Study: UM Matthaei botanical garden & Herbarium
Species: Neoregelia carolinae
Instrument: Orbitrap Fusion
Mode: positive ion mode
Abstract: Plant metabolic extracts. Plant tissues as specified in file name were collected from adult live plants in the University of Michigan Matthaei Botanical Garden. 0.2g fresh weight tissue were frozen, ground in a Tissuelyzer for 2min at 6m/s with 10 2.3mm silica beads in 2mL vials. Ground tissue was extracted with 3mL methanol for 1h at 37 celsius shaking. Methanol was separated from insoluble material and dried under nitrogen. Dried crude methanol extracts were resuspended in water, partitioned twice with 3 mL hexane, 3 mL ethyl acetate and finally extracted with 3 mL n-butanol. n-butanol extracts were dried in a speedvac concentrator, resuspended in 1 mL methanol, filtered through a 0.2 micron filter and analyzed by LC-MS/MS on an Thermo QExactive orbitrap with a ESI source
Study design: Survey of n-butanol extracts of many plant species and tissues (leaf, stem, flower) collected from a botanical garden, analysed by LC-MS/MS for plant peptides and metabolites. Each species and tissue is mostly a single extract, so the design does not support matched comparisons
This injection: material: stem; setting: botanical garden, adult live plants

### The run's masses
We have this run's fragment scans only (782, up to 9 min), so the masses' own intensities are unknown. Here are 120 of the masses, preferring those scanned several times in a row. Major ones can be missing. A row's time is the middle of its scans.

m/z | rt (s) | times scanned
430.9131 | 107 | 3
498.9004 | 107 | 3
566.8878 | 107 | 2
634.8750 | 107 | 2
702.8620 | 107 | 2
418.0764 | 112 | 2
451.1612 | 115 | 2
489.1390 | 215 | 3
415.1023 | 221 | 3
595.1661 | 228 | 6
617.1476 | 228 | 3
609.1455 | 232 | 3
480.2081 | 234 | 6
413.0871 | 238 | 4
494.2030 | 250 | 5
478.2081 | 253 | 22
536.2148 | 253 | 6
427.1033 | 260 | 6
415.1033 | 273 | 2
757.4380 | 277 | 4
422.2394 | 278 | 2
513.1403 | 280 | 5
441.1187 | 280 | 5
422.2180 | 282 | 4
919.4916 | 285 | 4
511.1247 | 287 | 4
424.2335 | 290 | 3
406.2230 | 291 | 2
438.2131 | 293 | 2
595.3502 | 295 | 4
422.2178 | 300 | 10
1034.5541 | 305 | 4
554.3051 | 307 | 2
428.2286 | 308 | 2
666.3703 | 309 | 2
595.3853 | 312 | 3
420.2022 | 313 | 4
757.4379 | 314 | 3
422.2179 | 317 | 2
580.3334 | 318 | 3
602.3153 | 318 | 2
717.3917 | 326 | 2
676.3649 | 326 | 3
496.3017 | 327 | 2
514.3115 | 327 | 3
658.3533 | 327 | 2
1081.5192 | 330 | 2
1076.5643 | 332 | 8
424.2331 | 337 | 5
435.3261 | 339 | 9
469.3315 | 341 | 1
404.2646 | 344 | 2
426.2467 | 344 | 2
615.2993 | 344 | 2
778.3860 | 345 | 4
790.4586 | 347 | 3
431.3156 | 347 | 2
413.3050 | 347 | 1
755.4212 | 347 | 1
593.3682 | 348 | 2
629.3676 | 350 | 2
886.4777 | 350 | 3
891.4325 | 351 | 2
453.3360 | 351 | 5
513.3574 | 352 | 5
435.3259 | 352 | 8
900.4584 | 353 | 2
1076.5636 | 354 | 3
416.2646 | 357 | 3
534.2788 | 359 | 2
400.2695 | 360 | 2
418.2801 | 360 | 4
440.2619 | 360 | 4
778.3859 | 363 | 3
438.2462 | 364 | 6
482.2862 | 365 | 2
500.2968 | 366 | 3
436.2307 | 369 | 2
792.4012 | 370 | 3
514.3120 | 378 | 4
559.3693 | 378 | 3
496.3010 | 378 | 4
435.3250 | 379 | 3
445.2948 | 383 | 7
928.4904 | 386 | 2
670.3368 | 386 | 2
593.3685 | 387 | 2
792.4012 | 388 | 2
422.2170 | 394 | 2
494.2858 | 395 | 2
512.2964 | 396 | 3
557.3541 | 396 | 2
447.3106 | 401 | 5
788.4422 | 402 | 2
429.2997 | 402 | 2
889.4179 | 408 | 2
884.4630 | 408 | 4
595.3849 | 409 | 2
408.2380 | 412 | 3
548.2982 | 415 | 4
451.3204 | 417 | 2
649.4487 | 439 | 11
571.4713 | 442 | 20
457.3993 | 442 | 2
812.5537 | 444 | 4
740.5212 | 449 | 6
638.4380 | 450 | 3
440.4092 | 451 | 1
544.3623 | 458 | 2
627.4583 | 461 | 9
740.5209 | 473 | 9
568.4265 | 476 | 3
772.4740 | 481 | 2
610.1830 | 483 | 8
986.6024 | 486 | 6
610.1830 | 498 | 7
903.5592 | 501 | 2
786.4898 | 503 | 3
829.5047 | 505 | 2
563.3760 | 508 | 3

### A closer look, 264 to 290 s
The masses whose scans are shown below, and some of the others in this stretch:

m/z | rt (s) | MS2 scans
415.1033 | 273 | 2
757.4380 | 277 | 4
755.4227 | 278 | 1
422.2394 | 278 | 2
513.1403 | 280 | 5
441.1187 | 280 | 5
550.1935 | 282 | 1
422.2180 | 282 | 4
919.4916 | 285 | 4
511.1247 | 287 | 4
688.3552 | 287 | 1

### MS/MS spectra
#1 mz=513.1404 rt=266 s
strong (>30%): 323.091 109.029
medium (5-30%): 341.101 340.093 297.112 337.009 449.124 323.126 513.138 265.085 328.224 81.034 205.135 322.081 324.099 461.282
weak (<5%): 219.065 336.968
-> Best ion formula, uncertain: C26H25O11+. Estimated probability 0.51.
Peak formulas, by exact mass:
513.138 precursor
449.124 C25H21O8+ (CH2O2 + H2O lost)
341.101 C19H17O6+
340.093 C19H16O6+•
323.091 C19H15O5+
297.112 C18H17O4+
265.085 C17H13O3+
219.065 C12H11O4+
109.029 C6H5O2+
81.034 C5H5O+

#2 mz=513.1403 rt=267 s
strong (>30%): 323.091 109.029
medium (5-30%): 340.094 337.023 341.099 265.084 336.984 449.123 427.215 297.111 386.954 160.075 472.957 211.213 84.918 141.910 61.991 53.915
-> Best ion formula, uncertain: C26H25O11+. Possibly formed in the source. Estimated probability 0.87.
Peak formulas, by exact mass:
449.123 C25H21O8+ (CH2O2 + H2O lost)
340.094 C19H16O6+•
323.091 C19H15O5+
297.111 C18H17O4+
109.029 C6H5O2+

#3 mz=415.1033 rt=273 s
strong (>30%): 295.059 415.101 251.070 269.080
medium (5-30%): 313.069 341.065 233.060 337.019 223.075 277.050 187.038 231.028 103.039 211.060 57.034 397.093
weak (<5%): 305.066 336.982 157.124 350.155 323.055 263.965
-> Composition C21H19O9+; not identified further. Estimated probability 0.99.
Peak formulas, by exact mass:
415.101 precursor
397.093 C21H17O8+ (H2O lost)
341.065 C18H13O7+ (C3H6O2 lost)
305.066 C15H13O7+
295.059 C17H11O5+
277.050 C17H9O4+
269.080 C16H13O4+
251.070 C16H11O3+
233.060 C16H9O2+
231.028 C12H7O5+
223.075 C15H11O2+
211.060 C10H11O5+
187.038 C11H7O3+
103.039 C4H7O3+
57.034 C3H5O+

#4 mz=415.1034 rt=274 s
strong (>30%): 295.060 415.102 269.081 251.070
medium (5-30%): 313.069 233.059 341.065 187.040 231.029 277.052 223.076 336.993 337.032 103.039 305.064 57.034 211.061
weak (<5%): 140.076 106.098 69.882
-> Composition C21H19O9+; not identified further. Estimated probability 0.99.
Peak formulas, by exact mass:
415.102 precursor
341.065 C18H13O7+ (C3H6O2 lost)
295.060 C17H11O5+
269.081 C16H13O4+
251.070 C16H11O3+
233.059 C16H9O2+
231.029 C12H7O5+
223.076 C15H11O2+
211.061 C10H11O5+
187.040 C11H7O3+
103.039 C4H7O3+
57.034 C3H5O+

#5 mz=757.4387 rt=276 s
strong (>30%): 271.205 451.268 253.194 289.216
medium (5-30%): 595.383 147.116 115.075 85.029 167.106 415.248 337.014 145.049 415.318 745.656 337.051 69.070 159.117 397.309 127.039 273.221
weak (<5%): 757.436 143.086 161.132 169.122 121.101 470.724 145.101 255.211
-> Likely formula C39H64O14 ([M+H]+, ion C39H65O14+). Estimated probability 0.95. Likely class: Steroids and steroid derivatives.
Peak formulas, by exact mass:
757.436 precursor
595.383 C33H55O9+
451.268 C25H39O7+
415.248 C25H35O5+
397.309 C27H41O2+
289.216 C19H29O2+
273.221 C19H29O+
271.205 C19H27O+
253.194 C19H25+
169.122 C10H17O2+
167.106 C10H15O2+
161.132 C12H17+
159.117 C12H15+
147.116 C11H15+
145.049 C6H9O4+
143.086 C11H11+
127.039 C6H7O3+
121.101 C9H13+
115.075 C6H11O2+
85.029 C4H5O2+
69.070 C5H9+

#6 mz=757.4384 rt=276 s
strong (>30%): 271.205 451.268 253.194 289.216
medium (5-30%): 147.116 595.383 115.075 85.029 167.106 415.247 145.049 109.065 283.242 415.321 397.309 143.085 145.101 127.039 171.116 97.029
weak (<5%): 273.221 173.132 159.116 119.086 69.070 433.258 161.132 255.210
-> Likely formula C39H64O14 ([M+H]+, ion C39H65O14+). Estimated probability 0.96. Likely class: Steroids and steroid derivatives.
Peak formulas, by exact mass:
595.383 C33H55O9+
451.268 C25H39O7+
415.321 C27H43O3+
415.247 C25H35O5+
397.309 C27H41O2+
289.216 C19H29O2+
283.242 C21H31+
273.221 C19H29O+
271.205 C19H27O+
253.194 C19H25+
173.132 C13H17+
171.116 C13H15+
167.106 C10H15O2+
159.116 C12H15+
147.116 C11H15+
145.101 C11H13+
145.049 C6H9O4+
143.085 C11H11+
127.039 C6H7O3+
115.075 C6H11O2+
109.065 C7H9O+
97.029 C5H5O2+
85.029 C4H5O2+

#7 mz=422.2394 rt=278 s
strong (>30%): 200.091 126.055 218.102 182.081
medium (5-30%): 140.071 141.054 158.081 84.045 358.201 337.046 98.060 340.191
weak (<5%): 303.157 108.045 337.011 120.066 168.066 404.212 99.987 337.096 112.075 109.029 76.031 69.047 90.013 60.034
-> Best ion formula, uncertain: C19H36NO9+. This scan alone may not settle the call. Estimated probability 0.75.
Peak formulas, by exact mass:
218.102 C9H16NO5+
200.091 C9H14NO4+
182.081 C9H12NO3+
158.081 C7H12NO3+
141.054 C7H9O3+

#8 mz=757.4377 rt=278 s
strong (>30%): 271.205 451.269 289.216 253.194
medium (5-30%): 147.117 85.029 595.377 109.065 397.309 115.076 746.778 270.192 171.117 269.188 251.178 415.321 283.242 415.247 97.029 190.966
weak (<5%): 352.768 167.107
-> Likely formula C39H64O14 ([M+H]+, ion C39H65O14+). Estimated probability 0.93. Likely class: Steroids and steroid derivatives.
Peak formulas, by exact mass:
451.269 C25H39O7+
415.321 C27H43O3+
415.247 C25H35O5+
397.309 C27H41O2+
289.216 C19H29O2+
283.242 C21H31+
271.205 C19H27O+
253.194 C19H25+
171.117 C13H15+
167.107 C10H15O2+
147.117 C11H15+
115.076 C6H11O2+
109.065 C7H9O+
97.029 C5H5O2+
85.029 C4H5O2+

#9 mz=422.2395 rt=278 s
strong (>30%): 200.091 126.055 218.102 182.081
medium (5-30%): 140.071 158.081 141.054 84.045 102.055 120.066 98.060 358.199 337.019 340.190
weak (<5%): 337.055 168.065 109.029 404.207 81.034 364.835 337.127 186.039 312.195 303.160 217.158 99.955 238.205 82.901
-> Low-mass fragments fit 120.066 C4H10NO3+, 102.055 C4H8NO2+, 98.060 C5H8NO+, 84.045 C4H6NO+. Ranked ion formulas (unconfirmed): C19H36NO9+, score 0.47.

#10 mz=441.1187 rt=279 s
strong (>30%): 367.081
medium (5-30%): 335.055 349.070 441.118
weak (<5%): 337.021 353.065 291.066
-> Likely formula C23H20O9 ([M+H]+, ion C23H21O9+). Estimated probability 0.86.
Peak formulas, by exact mass:
441.118 precursor
367.081 C20H15O7+ (C3H6O2 lost)
349.070 C20H13O6+ (C3H8O3 lost)
335.055 C19H11O6+

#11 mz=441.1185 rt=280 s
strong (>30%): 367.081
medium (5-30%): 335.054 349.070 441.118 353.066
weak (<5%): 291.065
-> Composition C23H21O9+; not identified further. Estimated probability 0.99.
Peak formulas, by exact mass:
441.118 precursor
367.081 C20H15O7+ (C3H6O2 lost)
353.066 C19H13O7+ (C4H8O2 lost)
349.070 C20H13O6+ (C3H8O3 lost)
335.054 C19H11O6+

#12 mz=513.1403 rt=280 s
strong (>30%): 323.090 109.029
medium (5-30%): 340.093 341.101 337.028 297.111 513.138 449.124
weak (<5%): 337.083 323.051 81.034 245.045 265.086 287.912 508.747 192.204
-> Best ion formula, uncertain: C26H25O11+. Estimated probability 0.51.
Peak formulas, by exact mass:
513.138 precursor
449.124 C25H21O8+ (CH2O2 + H2O lost)
341.101 C19H17O6+
340.093 C19H16O6+•
323.090 C19H15O5+
265.086 C17H13O3+
245.045 C13H9O5+
109.029 C6H5O2+
81.034 C5H5O+

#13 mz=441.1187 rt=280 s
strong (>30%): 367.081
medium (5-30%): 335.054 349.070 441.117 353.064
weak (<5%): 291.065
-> Likely formula C23H20O9 ([M+H]+, ion C23H21O9+). Estimated probability 0.87.
Peak formulas, by exact mass:
441.117 precursor
367.081 C20H15O7+ (C3H6O2 lost)
349.070 C20H13O6+ (C3H8O3 lost)
335.054 C19H11O6+

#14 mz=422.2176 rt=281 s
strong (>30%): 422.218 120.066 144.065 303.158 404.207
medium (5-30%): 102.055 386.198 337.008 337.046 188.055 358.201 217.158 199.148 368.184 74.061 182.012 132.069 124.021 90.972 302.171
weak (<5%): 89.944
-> Composition C22H32NO7+; not identified further. Estimated probability 0.98.
Peak formulas, by exact mass:
422.218 precursor
404.207 C22H30NO6+ (H2O lost)
386.198 C22H28NO5+ (2 H2O lost)
368.184 C19H28O7+•
358.201 C21H28NO4+ (CH2O2 + H2O lost)
303.158 C18H23O4+
199.148 C15H19+
188.055 C7H10NO5+
144.065 C6H10NO3+
120.066 C4H10NO3+
102.055 C4H8NO2+
74.061 C3H8NO+

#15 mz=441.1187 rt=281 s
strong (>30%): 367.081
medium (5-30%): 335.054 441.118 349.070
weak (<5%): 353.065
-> Composition C23H21O9+; not identified further. Estimated probability 0.99.
Peak formulas, by exact mass:
441.118 precursor
367.081 C20H15O7+ (C3H6O2 lost)
353.065 C19H13O7+ (C4H8O2 lost)
349.070 C20H13O6+ (C3H8O3 lost)
335.054 C19H11O6+

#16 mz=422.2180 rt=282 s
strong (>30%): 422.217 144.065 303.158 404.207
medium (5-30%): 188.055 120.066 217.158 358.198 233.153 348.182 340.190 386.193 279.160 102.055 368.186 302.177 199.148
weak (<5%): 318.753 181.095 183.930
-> Composition C22H32NO7+; not identified further. Estimated probability 0.98.
Peak formulas, by exact mass:
422.217 precursor
404.207 C22H30NO6+ (H2O lost)
368.186 C22H26NO4+ (3 H2O lost)
358.198 C18H30O7+•
348.182 C19H26NO5+ (C3H6O2 lost)
340.190 C21H26NO3+
303.158 C18H23O4+
279.160 C16H23O4+
233.153 C15H21O2+
217.158 C15H21O+
199.148 C15H19+
188.055 C7H10NO5+
144.065 C6H10NO3+
120.066 C4H10NO3+
102.055 C4H8NO2+

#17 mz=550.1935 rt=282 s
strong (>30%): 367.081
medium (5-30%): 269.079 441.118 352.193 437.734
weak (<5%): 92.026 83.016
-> Composition C26H32NO12+; not identified further. This scan alone may not settle the call. Much of the strong signal is not assigned to this ion.

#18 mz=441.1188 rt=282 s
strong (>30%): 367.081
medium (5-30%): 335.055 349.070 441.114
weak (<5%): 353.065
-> Likely formula C23H20O9 ([M+H]+, ion C23H21O9+). Estimated probability 0.86.
Peak formulas, by exact mass:
441.114 precursor
367.081 C20H15O7+ (C3H6O2 lost)
349.070 C20H13O6+ (C3H8O3 lost)
335.055 C19H11O6+

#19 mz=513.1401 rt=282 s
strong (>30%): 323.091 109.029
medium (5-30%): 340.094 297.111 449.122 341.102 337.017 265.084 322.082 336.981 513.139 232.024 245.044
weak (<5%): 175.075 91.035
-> Best ion formula, uncertain: C26H25O11+. Estimated probability 0.51.
Peak formulas, by exact mass:
513.139 precursor
449.122 C25H21O8+ (CH2O2 + H2O lost)
341.102 C19H17O6+
340.094 C19H16O6+•
323.091 C19H15O5+
245.044 C13H9O5+
175.075 C11H11O2+
109.029 C6H5O2+

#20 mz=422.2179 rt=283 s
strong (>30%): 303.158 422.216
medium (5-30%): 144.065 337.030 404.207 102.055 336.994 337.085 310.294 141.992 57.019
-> Best ion formula, uncertain: C22H32NO7+. Estimated probability 0.83.
Peak formulas, by exact mass:
422.216 precursor
404.207 C22H30NO6+ (H2O lost)
303.158 C18H23O4+
144.065 C6H10NO3+
102.055 C4H8NO2+

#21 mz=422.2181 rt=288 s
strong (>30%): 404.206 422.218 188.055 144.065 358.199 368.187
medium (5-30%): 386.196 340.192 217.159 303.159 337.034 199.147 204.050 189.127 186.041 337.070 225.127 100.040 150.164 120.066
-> Likely formula C22H31NO7 ([M+H]+, ion C22H32NO7+). Estimated probability 0.94.
Peak formulas, by exact mass:
422.218 precursor
404.206 C22H30NO6+ (H2O lost)
386.196 C22H28NO5+ (2 H2O lost)
368.187 C22H26NO4+ (3 H2O lost)
358.199 C18H30O7+•
340.192 C21H26NO3+
303.159 C18H23O4+
225.127 C16H17O+
217.159 C15H21O+
204.050 C7H10NO6+
199.147 C15H19+
189.127 C13H17O+
188.055 C7H10NO5+
144.065 C6H10NO3+
120.066 C4H10NO3+
100.040 C4H6NO2+

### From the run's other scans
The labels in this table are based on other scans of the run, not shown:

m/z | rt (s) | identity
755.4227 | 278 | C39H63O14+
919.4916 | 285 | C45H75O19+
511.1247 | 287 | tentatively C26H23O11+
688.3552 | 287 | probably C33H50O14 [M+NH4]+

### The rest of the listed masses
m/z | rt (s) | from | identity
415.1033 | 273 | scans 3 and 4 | C21H19O9+
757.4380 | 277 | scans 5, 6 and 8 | probably C39H64O14 [M+H]+
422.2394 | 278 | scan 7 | tentatively C19H36NO9+
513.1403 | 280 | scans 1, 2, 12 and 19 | tentatively C26H25O11+
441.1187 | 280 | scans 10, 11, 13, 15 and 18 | probably C23H20O9 [M+H]+
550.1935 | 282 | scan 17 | probably C26H32NO12+ (the spectrum may be mixed)
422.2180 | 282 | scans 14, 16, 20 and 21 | probably C22H31NO7 [M+H]+